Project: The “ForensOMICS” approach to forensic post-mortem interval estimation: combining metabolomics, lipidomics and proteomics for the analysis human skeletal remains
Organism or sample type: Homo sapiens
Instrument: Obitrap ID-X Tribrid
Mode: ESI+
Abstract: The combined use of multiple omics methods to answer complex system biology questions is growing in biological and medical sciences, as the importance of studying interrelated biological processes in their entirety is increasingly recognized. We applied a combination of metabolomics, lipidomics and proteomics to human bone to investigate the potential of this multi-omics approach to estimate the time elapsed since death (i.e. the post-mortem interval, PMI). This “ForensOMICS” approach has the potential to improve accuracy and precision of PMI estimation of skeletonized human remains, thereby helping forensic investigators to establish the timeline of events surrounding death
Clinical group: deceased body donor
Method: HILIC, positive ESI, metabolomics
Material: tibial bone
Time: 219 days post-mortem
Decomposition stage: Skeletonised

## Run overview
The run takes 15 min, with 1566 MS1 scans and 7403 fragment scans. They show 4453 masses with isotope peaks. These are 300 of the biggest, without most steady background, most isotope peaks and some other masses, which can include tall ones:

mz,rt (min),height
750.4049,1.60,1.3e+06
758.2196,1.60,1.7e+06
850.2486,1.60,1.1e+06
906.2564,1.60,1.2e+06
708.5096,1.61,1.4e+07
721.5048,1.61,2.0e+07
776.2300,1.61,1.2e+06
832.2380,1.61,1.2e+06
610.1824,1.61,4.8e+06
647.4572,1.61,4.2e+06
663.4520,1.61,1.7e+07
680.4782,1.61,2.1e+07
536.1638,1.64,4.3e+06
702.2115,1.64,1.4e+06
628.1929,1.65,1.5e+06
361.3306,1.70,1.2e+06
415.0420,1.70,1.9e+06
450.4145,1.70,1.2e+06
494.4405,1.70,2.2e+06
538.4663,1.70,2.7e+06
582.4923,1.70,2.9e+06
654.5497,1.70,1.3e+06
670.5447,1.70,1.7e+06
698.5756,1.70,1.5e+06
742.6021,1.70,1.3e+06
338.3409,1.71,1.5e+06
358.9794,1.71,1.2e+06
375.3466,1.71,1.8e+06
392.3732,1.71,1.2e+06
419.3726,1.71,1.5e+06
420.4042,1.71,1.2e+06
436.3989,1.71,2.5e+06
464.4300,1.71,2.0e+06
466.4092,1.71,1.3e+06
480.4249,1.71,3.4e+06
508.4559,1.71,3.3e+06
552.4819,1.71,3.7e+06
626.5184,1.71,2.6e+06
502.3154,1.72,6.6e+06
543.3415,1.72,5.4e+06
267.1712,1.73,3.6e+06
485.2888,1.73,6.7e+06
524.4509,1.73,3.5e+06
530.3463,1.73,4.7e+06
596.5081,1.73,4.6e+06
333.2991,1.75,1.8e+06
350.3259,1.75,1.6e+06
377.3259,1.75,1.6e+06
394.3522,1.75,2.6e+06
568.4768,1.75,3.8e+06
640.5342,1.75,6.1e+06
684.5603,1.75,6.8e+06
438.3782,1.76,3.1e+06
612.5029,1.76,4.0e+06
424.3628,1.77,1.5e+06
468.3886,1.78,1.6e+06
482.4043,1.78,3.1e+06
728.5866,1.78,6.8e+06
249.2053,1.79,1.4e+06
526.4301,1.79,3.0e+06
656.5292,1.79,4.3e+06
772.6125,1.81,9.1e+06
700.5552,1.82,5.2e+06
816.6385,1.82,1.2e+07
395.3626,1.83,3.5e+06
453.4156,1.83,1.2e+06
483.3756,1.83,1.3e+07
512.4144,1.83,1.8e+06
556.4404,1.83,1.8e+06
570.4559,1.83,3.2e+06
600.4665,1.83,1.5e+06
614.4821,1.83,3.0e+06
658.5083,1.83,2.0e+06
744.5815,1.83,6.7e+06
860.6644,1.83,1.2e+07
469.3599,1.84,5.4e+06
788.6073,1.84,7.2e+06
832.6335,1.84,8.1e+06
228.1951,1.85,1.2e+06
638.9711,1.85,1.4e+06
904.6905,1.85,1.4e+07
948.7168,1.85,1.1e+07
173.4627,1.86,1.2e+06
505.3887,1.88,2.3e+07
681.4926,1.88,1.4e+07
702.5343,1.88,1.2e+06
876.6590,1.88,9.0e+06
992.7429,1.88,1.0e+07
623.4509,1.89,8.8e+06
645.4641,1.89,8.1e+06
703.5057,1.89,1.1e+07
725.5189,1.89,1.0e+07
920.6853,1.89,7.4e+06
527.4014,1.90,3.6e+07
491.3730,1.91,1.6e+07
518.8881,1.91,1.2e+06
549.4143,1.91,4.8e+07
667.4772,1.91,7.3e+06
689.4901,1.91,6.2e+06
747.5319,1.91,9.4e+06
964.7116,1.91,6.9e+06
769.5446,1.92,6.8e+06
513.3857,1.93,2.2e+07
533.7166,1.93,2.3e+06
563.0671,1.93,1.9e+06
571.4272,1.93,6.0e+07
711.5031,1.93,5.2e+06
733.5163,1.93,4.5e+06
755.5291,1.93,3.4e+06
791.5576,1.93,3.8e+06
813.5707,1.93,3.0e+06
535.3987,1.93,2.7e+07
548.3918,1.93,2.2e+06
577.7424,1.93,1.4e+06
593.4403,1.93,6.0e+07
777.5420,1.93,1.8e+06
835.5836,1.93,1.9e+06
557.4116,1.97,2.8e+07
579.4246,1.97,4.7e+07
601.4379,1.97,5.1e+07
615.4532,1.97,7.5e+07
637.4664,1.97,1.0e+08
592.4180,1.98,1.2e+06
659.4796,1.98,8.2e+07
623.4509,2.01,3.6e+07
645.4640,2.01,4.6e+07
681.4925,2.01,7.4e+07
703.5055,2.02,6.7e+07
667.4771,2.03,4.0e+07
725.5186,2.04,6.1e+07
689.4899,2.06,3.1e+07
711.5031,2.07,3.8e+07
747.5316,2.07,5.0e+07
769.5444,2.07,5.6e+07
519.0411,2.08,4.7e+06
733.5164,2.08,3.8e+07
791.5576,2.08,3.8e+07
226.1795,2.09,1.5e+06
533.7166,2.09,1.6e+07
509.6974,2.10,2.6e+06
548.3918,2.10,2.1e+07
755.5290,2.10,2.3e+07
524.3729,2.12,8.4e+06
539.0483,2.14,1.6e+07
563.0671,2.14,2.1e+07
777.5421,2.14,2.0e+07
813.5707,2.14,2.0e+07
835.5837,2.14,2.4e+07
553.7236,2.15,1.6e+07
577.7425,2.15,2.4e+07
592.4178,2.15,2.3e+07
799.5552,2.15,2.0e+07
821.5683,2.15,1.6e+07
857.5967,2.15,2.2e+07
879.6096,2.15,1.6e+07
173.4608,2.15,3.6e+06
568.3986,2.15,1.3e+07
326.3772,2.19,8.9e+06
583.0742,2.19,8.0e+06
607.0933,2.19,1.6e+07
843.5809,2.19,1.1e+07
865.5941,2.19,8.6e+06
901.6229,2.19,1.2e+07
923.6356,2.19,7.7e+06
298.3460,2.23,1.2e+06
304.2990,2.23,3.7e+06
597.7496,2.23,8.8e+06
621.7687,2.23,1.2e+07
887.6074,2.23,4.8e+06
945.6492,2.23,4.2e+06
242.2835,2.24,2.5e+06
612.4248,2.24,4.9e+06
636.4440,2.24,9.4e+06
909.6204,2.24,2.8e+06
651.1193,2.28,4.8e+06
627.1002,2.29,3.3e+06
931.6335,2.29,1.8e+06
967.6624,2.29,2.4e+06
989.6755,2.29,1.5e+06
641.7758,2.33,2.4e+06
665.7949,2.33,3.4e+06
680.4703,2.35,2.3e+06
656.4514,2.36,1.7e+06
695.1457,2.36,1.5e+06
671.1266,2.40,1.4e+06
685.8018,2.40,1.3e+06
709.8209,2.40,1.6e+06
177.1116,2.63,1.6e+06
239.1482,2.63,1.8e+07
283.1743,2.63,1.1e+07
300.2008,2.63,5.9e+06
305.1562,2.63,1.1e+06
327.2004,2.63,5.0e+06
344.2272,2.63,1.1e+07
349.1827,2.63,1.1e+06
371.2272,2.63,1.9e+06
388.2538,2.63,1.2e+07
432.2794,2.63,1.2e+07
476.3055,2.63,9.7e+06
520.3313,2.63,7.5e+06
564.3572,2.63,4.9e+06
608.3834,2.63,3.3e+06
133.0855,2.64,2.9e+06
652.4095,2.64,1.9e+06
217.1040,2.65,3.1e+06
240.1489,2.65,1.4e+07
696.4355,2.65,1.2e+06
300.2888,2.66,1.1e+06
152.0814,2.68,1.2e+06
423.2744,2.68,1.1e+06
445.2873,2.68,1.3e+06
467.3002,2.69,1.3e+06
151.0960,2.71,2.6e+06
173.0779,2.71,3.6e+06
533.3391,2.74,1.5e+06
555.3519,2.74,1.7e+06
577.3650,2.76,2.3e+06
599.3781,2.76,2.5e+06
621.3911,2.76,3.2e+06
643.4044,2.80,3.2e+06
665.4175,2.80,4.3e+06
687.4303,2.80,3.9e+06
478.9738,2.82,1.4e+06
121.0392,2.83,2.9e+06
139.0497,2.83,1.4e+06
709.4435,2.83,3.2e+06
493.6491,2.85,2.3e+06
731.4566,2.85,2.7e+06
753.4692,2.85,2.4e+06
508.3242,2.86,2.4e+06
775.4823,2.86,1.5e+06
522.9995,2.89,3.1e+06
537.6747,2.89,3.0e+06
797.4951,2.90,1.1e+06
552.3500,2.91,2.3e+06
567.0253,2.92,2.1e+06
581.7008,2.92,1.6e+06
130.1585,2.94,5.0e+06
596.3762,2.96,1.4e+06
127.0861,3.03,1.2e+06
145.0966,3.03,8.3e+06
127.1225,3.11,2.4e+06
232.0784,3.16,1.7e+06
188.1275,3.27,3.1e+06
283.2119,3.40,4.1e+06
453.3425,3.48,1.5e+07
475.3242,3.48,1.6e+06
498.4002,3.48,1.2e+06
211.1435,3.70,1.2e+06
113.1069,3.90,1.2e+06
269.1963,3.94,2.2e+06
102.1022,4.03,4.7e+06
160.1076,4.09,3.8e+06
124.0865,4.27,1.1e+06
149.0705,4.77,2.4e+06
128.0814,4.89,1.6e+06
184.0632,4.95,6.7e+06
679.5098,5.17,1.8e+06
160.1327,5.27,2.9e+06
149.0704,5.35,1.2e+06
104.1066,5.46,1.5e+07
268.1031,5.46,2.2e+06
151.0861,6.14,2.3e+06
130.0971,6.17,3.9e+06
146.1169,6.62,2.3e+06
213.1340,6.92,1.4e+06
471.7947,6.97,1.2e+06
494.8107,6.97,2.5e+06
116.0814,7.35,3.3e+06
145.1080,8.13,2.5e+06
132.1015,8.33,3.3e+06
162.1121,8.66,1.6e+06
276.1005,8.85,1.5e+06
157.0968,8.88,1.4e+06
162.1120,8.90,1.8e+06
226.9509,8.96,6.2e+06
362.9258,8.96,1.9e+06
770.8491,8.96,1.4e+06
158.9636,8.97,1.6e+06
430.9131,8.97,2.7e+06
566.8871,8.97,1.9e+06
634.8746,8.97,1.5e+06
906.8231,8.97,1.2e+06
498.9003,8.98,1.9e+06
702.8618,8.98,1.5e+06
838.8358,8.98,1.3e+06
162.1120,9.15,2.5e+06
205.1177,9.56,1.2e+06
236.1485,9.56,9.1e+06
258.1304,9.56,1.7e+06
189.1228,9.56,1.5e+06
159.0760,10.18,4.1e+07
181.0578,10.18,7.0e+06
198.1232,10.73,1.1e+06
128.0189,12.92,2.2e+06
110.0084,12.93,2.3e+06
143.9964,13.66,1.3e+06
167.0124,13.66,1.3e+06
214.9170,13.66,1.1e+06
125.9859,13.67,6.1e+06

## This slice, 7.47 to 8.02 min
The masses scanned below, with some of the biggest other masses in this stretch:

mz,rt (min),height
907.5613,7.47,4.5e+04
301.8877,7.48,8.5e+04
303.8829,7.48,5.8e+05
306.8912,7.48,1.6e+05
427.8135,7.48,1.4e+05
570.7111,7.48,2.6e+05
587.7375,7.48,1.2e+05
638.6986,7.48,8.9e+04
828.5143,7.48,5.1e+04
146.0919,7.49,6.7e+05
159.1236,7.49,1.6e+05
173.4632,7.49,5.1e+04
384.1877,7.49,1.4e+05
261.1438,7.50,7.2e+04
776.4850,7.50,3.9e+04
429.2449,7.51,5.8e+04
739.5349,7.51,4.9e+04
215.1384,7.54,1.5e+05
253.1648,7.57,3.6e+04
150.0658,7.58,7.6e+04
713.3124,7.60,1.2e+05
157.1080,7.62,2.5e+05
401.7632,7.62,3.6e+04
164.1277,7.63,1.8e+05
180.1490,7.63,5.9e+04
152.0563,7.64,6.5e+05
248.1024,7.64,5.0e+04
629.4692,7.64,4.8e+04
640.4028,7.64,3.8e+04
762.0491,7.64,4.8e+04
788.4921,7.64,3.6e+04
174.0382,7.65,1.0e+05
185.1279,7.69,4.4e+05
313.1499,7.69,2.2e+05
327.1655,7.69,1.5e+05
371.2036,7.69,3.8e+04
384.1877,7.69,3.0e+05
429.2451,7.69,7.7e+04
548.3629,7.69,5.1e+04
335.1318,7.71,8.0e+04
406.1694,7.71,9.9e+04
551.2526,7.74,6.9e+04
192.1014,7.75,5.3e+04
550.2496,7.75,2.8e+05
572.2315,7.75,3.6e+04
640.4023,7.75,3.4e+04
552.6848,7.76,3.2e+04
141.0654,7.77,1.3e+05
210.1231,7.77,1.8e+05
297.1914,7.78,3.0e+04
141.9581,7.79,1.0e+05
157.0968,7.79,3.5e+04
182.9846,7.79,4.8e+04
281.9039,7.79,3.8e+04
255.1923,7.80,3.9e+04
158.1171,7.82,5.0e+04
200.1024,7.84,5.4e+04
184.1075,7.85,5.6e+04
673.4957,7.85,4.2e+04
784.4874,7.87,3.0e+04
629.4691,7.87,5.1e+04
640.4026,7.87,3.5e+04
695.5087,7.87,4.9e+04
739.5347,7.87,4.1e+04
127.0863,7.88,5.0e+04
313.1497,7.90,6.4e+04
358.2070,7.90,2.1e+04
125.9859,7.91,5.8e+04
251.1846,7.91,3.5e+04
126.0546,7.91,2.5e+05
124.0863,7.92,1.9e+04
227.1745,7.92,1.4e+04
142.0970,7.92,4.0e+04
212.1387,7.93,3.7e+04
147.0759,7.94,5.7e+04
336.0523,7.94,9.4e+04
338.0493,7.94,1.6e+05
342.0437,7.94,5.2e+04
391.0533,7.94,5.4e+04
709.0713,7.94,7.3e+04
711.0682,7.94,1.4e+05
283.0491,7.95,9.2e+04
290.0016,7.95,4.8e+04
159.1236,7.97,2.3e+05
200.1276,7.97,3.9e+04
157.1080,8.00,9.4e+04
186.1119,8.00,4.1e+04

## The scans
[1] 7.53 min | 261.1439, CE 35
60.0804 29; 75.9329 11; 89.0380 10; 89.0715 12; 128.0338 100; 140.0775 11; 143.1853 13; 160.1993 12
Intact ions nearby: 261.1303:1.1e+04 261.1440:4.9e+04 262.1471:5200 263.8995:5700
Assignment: Formula: undetermined. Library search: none.

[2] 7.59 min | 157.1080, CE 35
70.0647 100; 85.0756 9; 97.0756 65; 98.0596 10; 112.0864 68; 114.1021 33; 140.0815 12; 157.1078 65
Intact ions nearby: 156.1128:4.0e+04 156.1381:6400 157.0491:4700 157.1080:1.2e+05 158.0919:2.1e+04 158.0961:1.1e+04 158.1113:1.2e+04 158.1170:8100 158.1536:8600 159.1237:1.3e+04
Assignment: Composition C6H13N4O+; not identified further. Estimated probability 1.00.
Assigned peaks: 70.0647 = C4H8N+ | 85.0756 = C4H9N2+ | 97.0756 = C5H9N2+ | 98.0596 = C5H8NO+ | 112.0864 = C5H10N3+ | 114.1021 = C5H12N3+ | 140.0815 = C6H10N3O+ | 157.1078 = C6H13N4O+ precursor

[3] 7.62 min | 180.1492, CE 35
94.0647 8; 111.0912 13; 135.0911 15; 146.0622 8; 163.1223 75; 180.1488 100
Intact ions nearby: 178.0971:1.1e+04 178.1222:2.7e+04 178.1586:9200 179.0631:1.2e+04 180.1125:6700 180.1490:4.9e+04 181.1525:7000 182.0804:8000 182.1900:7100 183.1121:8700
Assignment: Composition C10H18N3+; not identified further. Estimated probability 1.00.
Assigned peaks: 94.0647 = C6H8N+ | 111.0912 = C6H11N2+ | 135.0911 = C8H11N2+ | 163.1223 = C10H15N2+ | 180.1488 = C10H18N3+ precursor

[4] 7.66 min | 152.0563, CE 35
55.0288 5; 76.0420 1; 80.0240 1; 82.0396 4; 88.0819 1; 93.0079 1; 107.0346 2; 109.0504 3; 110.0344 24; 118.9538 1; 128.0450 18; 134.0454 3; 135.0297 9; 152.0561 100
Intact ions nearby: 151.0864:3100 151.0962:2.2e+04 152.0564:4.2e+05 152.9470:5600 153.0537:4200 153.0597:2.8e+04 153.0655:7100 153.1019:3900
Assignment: Composition C5H6N5O+; not identified further. Estimated probability 1.00. Class: Imidazopyrimidines.
Assigned peaks: 55.0288 = C2H3N2+ | 80.0240 = C3H2N3+ | 82.0396 = C3H4N3+ | 93.0079 = C4HN2O+ | 107.0346 = C4H3N4+ | 109.0504 = C4H5N4+ | 110.0344 = C4H4N3O+ | 134.0454 = C5H4N5+ | 135.0297 = C5H3N4O+ | 152.0561 = C5H6N5O+ precursor

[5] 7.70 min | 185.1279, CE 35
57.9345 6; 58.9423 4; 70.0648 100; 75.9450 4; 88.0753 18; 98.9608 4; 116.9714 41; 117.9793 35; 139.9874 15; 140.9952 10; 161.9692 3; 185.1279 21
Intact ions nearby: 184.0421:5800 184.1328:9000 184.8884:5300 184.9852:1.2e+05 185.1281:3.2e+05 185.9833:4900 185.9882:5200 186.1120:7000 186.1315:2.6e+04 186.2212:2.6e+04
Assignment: C9H17N2O2+; most likely C9H16N2O2 as [M+H]+. No structure assigned. Estimated probability 0.95.
Assigned peaks: 70.0648 = C4H8N+ | 88.0753 = C4H10NO+ | 185.1279 = C9H17N2O2+ precursor
Structure candidates for C9H16N2O2 [M+H]+, most likely first: 0.28 morpholin-4-yl(pyrrolidin-2-yl)methanone, O=C(C1CCCN1)N1CCOCC1 | 0.72 other

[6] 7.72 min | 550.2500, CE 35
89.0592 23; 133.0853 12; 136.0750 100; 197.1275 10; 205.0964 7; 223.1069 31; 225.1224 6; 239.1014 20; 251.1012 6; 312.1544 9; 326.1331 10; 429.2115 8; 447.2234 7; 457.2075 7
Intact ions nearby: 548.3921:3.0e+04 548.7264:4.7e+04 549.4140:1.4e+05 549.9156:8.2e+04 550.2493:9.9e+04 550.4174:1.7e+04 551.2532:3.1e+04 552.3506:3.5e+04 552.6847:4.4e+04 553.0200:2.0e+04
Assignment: C25H36N5O9+; most likely C25H35N5O9 as [M+H]+. No structure assigned. Estimated probability 0.95.
Assigned peaks: 89.0592 = C4H9O2+ | 133.0853 = C6H13O3+ | 136.0750 = C8H10NO+ | 197.1275 = C10H17N2O2+ | 205.0964 = C11H13N2O2+ | 223.1069 = C11H15N2O3+ | 225.1224 = C11H17N2O3+ | 239.1014 = C11H15N2O4+ | 251.1012 = C12H15N2O4+ | 312.1544 = C14H22N3O5+ | 326.1331 = C14H20N3O6+ | 429.2115 = C22H29N4O5+ | 457.2075 = C23H29N4O6+
Structure candidates for C25H35N5O9 [M+H]+, most likely first: 0.12 CC(C)CC(NC(=O)C1CCC(=O)N1)C(=O)NC(CO)C(=O)NC(Cc1ccc(O)cc1)C(=O)NCC(=O)O (in silico) | 0.04 CCC(C)C(NC(=O)C1CCC(=O)N1)C(=O)NC(CO)C(=O)NC(Cc1ccc(O)cc1)C(=O)NCC(=O)O (in silico) | 0.84 other

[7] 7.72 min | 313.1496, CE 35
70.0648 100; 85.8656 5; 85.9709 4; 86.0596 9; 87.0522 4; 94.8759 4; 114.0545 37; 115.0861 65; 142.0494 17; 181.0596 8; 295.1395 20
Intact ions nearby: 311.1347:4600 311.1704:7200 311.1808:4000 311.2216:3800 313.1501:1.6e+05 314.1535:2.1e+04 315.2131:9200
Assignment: C13H21N4O5+; most likely C13H20N4O5 as [M+H]+. No structure assigned. Estimated probability 0.99.
Assigned peaks: 70.0648 = C4H8N+ | 86.0596 = C4H8NO+ | 114.0545 = C5H8NO2+ | 115.0861 = C5H11N2O+ | 142.0494 = C6H8NO3+ | 181.0596 = C8H9N2O3+ | 295.1395 = C13H19N4O4+
Structure candidates for C13H20N4O5 [M+H]+, most likely first: 0.20 NC(=O)C1CCCN1C(=O)CNC(=O)C1CC(O)CN1C=O (in silico) | 0.80 other

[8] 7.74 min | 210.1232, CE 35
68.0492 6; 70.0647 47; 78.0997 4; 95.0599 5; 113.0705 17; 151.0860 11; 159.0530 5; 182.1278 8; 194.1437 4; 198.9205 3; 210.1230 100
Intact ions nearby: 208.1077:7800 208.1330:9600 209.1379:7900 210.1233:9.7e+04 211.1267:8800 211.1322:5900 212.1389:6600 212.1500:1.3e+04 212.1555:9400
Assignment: C10H16N3O2+; most likely C10H15N3O2 as [M+H]+. No structure assigned. Estimated probability 0.88.
Assigned peaks: 68.0492 = C4H6N+ | 70.0647 = C4H8N+ | 95.0599 = C5H7N2+ | 113.0705 = C5H9N2O+ | 151.0860 = C8H11N2O+ | 182.1278 = C9H16N3O+ | 210.1230 = C10H16N3O2+ precursor

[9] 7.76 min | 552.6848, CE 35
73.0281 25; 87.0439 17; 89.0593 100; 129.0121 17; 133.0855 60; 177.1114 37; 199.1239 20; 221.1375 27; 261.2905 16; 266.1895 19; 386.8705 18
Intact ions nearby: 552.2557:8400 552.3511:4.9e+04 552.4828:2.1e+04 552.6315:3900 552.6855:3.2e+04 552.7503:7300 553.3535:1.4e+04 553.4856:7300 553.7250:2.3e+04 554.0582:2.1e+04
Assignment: Formula: undetermined. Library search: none. The spectrum may be mixed.

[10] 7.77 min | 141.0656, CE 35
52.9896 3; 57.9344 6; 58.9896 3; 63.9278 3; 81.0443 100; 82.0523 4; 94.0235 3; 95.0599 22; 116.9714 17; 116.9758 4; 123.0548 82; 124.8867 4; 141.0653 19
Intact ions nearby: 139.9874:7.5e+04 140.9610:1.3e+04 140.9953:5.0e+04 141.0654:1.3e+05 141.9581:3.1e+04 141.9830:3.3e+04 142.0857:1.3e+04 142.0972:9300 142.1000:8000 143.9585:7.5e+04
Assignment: [M+H]+ of C6H8N2O2; best candidate, uncertain: imidazole propionate, O=C(O)CCc1c[nH]cn1. Estimated probability 0.52.
Assigned peaks: 81.0443 = C4H5N2+ | 95.0599 = C5H7N2+ | 123.0548 = C6H7N2O+ | 141.0653 = C6H9N2O2+ precursor
Structure candidates for C6H8N2O2 [M+H]+, most likely first: 0.52 imidazole propionate, O=C(O)CCc1c[nH]cn1 | 0.05 2-(1,2-dihydropyrazin-2-yl)acetic acid, O=C(O)CC1C=NC=CN1 | 0.43 other

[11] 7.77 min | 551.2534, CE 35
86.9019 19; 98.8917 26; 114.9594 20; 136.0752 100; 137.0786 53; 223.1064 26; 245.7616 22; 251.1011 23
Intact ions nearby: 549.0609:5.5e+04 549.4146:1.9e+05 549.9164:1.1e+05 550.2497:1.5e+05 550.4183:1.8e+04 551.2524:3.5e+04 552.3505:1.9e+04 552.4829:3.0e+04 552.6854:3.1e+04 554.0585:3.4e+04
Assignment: Composition C25H36N5O9+; not identified further. The selected precursor is its M+1 isotope peak. Estimated probability 0.93.

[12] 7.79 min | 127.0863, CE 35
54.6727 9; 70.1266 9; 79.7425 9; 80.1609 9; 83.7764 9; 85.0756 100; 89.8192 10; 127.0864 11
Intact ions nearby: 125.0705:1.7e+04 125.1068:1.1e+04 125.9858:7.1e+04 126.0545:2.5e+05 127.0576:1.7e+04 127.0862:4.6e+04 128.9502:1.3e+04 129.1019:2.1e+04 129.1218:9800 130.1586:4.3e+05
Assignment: C6H11N2O+; most likely C6H10N2O as [M+H]+. No structure assigned. A better scan would help confirm this. Estimated probability 0.77.
Assigned peaks: 85.0756 = C4H9N2+ | 127.0864 = C6H11N2O+ precursor

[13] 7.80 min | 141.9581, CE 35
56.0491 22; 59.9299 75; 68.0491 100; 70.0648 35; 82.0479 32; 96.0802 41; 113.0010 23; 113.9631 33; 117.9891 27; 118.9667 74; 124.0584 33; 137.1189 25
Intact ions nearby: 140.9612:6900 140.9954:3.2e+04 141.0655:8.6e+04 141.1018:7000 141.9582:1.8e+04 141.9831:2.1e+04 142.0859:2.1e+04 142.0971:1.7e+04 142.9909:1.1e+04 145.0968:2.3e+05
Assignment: Likely inorganic or metal-containing ion. A better scan would help confirm this. Estimated probability 0.78. The spectrum may be mixed.

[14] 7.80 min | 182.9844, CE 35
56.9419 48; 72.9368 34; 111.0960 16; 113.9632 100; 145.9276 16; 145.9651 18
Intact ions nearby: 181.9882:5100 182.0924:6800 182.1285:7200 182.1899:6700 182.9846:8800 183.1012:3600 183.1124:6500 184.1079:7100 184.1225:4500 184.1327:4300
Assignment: Likely inorganic or metal-containing ion. Estimated probability 0.65. The spectrum may be mixed.

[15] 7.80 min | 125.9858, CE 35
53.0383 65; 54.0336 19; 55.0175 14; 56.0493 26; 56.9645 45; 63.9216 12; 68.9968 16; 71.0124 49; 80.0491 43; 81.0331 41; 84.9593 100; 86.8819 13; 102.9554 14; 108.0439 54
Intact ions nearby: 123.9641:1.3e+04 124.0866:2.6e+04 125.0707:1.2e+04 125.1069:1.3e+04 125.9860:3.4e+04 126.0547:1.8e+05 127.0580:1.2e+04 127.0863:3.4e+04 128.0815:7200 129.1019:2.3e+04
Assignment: Formula: undetermined. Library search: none. The spectrum may be mixed.

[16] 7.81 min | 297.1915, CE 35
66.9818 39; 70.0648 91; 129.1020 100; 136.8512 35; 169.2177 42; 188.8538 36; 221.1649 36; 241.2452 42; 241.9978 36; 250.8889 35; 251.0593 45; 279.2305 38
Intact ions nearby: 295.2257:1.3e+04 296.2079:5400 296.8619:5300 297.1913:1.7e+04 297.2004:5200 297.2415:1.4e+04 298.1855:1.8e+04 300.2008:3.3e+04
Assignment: Tentative composition C14H25N4O3+. A better scan would help confirm this. Some main peaks are unassigned, so the spectrum may be mixed. The spectrum may be mixed.

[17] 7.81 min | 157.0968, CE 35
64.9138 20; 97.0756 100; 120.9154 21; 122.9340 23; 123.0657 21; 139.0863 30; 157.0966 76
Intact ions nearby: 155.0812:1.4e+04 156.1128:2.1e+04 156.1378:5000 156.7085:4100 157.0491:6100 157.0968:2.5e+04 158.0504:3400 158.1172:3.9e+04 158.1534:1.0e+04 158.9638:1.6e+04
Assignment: Composition C7H13N2O2+; not identified further. Estimated probability 0.98.
Assigned peaks: 97.0756 = C5H9N2+ | 139.0863 = C7H11N2O+ | 157.0966 = C7H13N2O2+ precursor

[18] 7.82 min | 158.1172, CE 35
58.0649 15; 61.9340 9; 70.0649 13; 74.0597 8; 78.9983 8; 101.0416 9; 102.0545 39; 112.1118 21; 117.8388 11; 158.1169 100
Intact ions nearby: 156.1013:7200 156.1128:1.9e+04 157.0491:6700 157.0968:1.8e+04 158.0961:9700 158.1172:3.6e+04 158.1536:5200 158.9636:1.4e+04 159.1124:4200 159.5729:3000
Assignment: Composition C8H16NO2+; not identified further. Estimated probability 0.99.
Assigned peaks: 58.0649 = C3H8N+ | 70.0649 = C4H8N+ | 74.0597 = C3H8NO+ | 102.0545 = C4H8NO2+ | 112.1118 = C7H14N+ | 158.1169 = C8H16NO2+ precursor

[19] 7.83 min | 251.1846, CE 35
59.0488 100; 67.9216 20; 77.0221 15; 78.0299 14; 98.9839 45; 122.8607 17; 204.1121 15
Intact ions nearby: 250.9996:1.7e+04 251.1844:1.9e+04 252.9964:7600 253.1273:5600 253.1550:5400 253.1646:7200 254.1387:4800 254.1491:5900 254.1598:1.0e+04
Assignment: Tentative composition C12H27O5+. Estimated probability 0.51.
Assigned peaks: 59.0488 = C3H7O+ | 77.0221 = C2H5O3+
Structure candidates for C12H26O5 [M+H]+, most likely first: 0.42 Tetrapropylene glycol, CC(O)COC(C)COC(C)COC(C)CO | 0.58 other

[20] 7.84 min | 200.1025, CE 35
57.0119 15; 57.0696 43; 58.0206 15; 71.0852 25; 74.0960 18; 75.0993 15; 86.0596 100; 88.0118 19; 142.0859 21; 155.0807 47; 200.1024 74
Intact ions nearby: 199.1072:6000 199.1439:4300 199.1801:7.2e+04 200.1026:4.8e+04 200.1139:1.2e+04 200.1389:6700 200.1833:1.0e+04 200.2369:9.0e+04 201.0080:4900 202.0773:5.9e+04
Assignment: Tentative composition C8H14N3O3+. Estimated probability 0.51. The spectrum may be mixed.
Assigned peaks: 57.0696 = C4H9+ | 71.0852 = C5H11+ | 74.0960 = C4H12N+ | 86.0596 = C4H8NO+ | 142.0859 = C7H12NO2+ | 155.0807 = C7H11N2O2+ | 200.1024 = C8H14N3O3+ precursor

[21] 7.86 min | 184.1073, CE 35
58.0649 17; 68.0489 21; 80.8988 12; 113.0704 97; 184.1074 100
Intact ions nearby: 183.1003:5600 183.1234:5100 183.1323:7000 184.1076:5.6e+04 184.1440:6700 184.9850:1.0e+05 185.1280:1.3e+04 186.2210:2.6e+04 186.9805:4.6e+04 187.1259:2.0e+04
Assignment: C8H14N3O2+; most likely C8H13N3O2 as [M+H]+. No structure assigned. Estimated probability 0.88.
Assigned peaks: 58.0649 = C3H8N+ | 68.0489 = C4H6N+ | 113.0704 = C5H9N2O+ | 184.1074 = C8H14N3O2+ precursor
Structure candidates for C8H13N3O2 [M+H]+, most likely first: 0.07 CN1CC(=O)N2CCNCC2C1=O | 0.03 CC1NC(=O)C2CNCCN2C1=O | 0.90 other

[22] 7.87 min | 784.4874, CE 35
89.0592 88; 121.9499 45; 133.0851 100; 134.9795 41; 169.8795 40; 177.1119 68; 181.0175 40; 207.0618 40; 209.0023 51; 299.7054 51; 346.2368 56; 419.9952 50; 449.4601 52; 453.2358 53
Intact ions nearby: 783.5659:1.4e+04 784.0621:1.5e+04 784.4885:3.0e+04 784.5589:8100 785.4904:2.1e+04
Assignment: Tentative composition C34H74NO18+.

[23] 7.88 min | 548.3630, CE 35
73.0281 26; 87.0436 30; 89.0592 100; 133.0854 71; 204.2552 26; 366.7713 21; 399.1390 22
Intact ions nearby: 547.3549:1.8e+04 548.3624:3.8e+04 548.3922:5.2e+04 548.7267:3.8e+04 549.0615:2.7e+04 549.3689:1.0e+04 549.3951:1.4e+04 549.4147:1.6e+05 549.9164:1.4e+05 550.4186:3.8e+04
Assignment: C24H54NO12+; most likely C24H50O12 as [M+NH4]+. No structure assigned. Estimated probability 0.90.
Assigned peaks: 73.0281 = C3H5O2+ | 87.0436 = C4H7O2+ | 89.0592 = C4H9O2+ | 133.0854 = C6H13O3+
Structure candidates for C24H50O12 [M+NH4]+, most likely first: 0.09 OCCOCCOCCOCCOCCOCCCCOCCOCCOCCOCCOCCO (in silico) | 0.07 CCC(COCCOCCOCCO)(COCCOCCOCCO)COCCOCCOCCO | 0.03 CCOCCOCCOCCOCCOCCOCCOCCOCCOCCOCCOCCO (in silico) | 0.81 other

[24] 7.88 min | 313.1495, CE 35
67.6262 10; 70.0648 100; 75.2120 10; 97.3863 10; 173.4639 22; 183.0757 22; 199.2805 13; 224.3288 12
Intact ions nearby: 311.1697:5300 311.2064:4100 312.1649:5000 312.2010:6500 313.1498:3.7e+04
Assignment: C13H21N4O5+; most likely C13H20N4O5 as [M+H]+. No structure assigned. Estimated probability 0.86.
Assigned peaks: 70.0648 = C4H8N+ | 183.0757 = C8H11N2O3+

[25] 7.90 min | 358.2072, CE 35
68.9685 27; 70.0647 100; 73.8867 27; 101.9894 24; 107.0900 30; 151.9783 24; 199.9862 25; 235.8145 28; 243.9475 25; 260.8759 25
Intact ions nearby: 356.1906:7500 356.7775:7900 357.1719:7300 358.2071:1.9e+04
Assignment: Tentative composition C15H28N5O5+. A better scan would help confirm this. Some main peaks are unassigned, so the spectrum may be mixed.

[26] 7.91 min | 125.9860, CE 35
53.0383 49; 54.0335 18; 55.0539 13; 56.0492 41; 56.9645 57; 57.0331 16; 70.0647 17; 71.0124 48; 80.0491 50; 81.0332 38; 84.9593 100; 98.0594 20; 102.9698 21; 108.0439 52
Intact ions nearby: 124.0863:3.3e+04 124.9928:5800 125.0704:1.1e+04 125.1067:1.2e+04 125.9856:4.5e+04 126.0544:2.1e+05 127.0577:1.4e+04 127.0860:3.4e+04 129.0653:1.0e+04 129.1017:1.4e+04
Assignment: Formula: undetermined. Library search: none. The spectrum may be mixed.

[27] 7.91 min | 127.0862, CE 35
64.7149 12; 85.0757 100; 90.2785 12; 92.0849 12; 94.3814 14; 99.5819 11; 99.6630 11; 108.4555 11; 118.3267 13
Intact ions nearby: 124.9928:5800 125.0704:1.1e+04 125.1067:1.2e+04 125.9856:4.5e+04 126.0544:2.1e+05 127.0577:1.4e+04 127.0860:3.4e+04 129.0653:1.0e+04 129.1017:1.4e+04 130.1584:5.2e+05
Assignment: C6H11N2O+; most likely C6H10N2O as [M+H]+. No structure assigned. A better scan would help confirm this. Estimated probability 0.85.
Assigned peaks: 85.0757 = C4H9N2+

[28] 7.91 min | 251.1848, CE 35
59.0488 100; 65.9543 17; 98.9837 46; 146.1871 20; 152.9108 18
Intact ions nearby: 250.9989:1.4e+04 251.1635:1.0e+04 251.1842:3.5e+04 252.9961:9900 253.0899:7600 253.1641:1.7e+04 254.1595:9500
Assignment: Tentative composition C12H27O5+.

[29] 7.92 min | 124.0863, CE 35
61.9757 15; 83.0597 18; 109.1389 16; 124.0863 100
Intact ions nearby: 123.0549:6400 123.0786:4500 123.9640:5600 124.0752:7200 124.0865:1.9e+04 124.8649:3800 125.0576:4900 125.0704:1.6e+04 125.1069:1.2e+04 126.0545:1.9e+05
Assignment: Composition C6H10N3+; not identified further. A better scan would help confirm this.

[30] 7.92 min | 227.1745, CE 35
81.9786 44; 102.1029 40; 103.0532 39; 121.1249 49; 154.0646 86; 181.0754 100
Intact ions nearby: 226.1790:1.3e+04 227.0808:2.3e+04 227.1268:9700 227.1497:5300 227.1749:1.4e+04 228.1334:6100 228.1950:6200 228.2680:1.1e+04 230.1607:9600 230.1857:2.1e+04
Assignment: Tentative composition C12H23N2O2+. This ion alone may not settle the call. The spectrum may be mixed.

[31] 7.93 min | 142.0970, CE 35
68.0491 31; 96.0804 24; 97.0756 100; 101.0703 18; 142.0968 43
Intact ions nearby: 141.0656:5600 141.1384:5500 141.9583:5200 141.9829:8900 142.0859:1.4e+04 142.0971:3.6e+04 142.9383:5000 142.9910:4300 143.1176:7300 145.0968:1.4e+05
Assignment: C6H12N3O+; most likely C6H11N3O as [M+H]+. No structure assigned. Estimated probability 0.91.
Assigned peaks: 68.0491 = C4H6N+ | 97.0756 = C5H9N2+ | 101.0703 = C4H9N2O+ | 142.0968 = C6H12N3O+ precursor

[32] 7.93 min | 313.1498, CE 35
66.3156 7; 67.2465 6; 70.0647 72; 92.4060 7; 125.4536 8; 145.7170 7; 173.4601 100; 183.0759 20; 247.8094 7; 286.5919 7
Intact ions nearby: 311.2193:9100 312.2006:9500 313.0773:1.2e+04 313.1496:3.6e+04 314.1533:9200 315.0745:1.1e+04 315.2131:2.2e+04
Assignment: Tentative composition C13H21N4O5+. A better scan would help confirm this. Some main peaks are unassigned, so the spectrum may be mixed.

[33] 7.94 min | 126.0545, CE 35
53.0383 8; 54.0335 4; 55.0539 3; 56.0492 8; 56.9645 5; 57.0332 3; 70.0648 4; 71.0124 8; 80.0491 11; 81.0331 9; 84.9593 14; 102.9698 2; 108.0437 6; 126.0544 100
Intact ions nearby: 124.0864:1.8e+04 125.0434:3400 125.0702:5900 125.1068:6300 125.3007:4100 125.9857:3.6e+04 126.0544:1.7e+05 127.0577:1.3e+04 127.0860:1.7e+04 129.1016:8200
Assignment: C6H8NO2+; most likely C6H7NO2 as [M+H]+. No structure assigned. Estimated probability 0.78.
Assigned peaks: 53.0383 = C4H5+ | 54.0335 = C3H4N+ | 55.0539 = C4H7+ | 56.0492 = C3H6N+ | 57.0332 = C3H5O+ | 70.0648 = C4H8N+ | 71.0124 = C3H3O2+ | 80.0491 = C5H6N+ | 81.0331 = C5H5O+ | 108.0437 = C6H6NO+ | 126.0544 = C6H8NO2+ precursor
Structure candidates for C6H7NO2 [M+H]+, most likely first: 0.09 7-methyl-4H-1,4-oxazepin-5-one, CC1=CC(=O)NC=CO1 | 0.06 2-methyl-4H-1,4-oxazepin-5-one, CC1=CNC(=O)C=CO1 | 0.04 Cc1occc(=O)c1N (in silico) | 0.03 2-methyl-1,4-oxazepin-6-ol, CC1=CN=CC(O)=CO1 | 0.03 Cc1c(N)occc1=O (in silico) | 0.75 other

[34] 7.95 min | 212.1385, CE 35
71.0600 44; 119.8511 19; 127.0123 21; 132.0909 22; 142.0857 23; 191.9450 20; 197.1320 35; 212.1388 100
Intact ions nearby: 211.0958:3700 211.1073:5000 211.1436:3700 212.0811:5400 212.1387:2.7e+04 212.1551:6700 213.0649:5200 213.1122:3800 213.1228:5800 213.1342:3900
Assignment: Composition C10H18N3O2+; not identified further. A better scan would help confirm this.

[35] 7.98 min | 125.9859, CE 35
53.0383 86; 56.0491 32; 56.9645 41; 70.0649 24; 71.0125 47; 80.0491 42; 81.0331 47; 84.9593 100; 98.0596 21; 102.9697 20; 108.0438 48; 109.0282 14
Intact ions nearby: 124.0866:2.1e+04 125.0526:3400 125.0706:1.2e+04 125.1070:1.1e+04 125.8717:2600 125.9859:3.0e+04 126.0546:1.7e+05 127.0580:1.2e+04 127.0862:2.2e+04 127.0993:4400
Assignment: Formula: undetermined. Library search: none. The spectrum may be mixed.

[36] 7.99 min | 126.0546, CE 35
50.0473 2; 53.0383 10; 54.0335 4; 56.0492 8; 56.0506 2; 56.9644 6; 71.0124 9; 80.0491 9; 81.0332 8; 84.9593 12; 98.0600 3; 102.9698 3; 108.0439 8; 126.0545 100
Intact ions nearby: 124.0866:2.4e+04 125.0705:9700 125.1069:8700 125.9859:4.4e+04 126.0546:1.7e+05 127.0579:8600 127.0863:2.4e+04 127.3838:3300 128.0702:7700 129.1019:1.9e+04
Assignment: C6H8NO2+; most likely C6H7NO2 as [M+H]+. No structure assigned. Estimated probability 0.75.
Assigned peaks: 53.0383 = C4H5+ | 54.0335 = C3H4N+ | 56.0492 = C3H6N+ | 71.0124 = C3H3O2+ | 80.0491 = C5H6N+ | 81.0332 = C5H5O+ | 98.0600 = C5H8NO+ | 108.0439 = C6H6NO+ | 126.0545 = C6H8NO2+ precursor
Structure candidates for C6H7NO2 [M+H]+, most likely first: 0.05 2-methyl-4H-1,4-oxazepin-5-one, CC1=CNC(=O)C=CO1 | 0.04 5-hydroxy-2-methyl-3H-pyridin-4-one, CC1=NC=C(O)C(=O)C1 | 0.03 5-hydroxy-6-methyl-3H-pyridin-4-one, CC1=C(O)C(=O)CC=N1 | 0.88 other

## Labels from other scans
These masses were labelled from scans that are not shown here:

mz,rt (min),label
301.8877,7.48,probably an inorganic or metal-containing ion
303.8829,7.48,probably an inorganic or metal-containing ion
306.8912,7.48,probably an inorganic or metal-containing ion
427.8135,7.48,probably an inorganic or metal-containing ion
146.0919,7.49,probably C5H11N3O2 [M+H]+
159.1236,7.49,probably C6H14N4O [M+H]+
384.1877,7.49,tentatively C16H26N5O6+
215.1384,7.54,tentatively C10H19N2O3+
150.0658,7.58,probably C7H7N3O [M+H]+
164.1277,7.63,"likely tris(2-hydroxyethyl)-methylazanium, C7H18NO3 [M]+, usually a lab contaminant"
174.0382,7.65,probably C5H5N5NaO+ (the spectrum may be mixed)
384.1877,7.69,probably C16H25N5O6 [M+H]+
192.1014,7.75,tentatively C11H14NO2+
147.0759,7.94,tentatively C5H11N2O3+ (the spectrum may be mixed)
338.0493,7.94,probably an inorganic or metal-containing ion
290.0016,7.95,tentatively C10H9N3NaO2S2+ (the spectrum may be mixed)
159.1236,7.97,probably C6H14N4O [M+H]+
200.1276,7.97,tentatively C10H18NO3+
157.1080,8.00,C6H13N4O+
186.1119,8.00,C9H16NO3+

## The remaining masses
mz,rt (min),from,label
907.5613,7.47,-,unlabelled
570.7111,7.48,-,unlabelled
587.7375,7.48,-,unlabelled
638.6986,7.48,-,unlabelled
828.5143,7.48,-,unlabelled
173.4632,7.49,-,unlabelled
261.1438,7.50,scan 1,unlabelled
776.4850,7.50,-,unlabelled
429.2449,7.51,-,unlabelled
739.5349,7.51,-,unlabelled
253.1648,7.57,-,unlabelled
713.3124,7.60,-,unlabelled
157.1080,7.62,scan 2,C6H13N4O+
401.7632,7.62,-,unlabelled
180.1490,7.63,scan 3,C10H18N3+
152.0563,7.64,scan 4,C5H6N5O+
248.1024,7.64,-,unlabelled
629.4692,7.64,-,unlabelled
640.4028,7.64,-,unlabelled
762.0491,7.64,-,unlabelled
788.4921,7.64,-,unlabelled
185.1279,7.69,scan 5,probably C9H16N2O2 [M+H]+
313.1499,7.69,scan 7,probably C13H20N4O5 [M+H]+
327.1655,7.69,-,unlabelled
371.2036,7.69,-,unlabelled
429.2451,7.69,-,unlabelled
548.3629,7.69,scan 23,probably C24H50O12 [M+NH4]+
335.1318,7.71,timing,probably [M+Na]+ of the molecule that gives 313.1499 (C13H20N4O5)
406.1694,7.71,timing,probably [M+Na]+ of the molecule that gives 384.1877 (C16H25N5O6)
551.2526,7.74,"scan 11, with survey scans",probably an isotope peak of 550.2496
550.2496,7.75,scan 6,probably C25H35N5O9 [M+H]+
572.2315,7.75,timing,probably [M+Na]+ of the molecule that gives 550.2496 (C25H35N5O9)
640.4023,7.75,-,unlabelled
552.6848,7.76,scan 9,unlabelled
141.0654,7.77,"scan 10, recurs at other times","tentatively imidazole propionate, C6H8N2O2 [M+H]+ (perhaps background, or a peak's tail)"
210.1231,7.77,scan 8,probably C10H15N3O2 [M+H]+
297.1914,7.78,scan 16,tentatively C14H25N4O3+ (the spectrum may be mixed)
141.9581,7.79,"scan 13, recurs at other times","probably an inorganic or metal-containing ion (perhaps background, or a peak's tail)"
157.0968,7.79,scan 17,C7H13N2O2+
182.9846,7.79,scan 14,probably an inorganic or metal-containing ion
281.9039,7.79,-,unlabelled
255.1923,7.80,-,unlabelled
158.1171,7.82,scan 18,C8H16NO2+
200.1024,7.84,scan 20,tentatively C8H14N3O3+ (the spectrum may be mixed)
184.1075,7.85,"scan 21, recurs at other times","probably C8H13N3O2 [M+H]+ (perhaps background, or a peak's tail)"
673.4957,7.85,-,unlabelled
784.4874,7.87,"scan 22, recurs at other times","tentatively C34H74NO18+ (perhaps background, or a peak's tail)"
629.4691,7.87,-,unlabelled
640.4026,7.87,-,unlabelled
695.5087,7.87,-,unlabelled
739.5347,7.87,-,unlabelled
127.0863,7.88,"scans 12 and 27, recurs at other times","probably C6H10N2O [M+H]+ (perhaps background, or a peak's tail)"
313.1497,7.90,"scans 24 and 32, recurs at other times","probably C13H20N4O5 [M+H]+ (perhaps background, or a peak's tail)"
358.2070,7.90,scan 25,tentatively C15H28N5O5+ (the spectrum may be mixed)
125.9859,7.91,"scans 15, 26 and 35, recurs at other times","unlabelled (perhaps background, or a peak's tail)"
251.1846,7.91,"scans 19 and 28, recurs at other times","tentatively C12H27O5+ (perhaps background, or a peak's tail)"
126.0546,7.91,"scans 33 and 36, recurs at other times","probably C6H7NO2 [M+H]+ (perhaps background, or a peak's tail)"
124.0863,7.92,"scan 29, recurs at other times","probably C6H10N3+ (perhaps background, or a peak's tail)"
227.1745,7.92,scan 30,tentatively C12H23N2O2+ (the spectrum may be mixed)
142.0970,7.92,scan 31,probably C6H11N3O [M+H]+
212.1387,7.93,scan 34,probably C10H18N3O2+
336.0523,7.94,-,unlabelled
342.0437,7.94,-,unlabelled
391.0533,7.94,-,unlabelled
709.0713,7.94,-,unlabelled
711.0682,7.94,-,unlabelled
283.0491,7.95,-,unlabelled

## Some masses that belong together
- At 7.69 min, 2 masses probably come from one molecule, C13H20N4O5: 313.1499 [M+H]+ and 335.1318 [M+Na]+.
- At 7.69 min, 2 masses probably come from one molecule, C16H25N5O6: 384.1877 [M+H]+ and 406.1694 [M+Na]+.
- At 7.75 min, 2 masses probably come from one molecule, C25H35N5O9: 550.2496 [M+H]+ and 572.2315 [M+Na]+.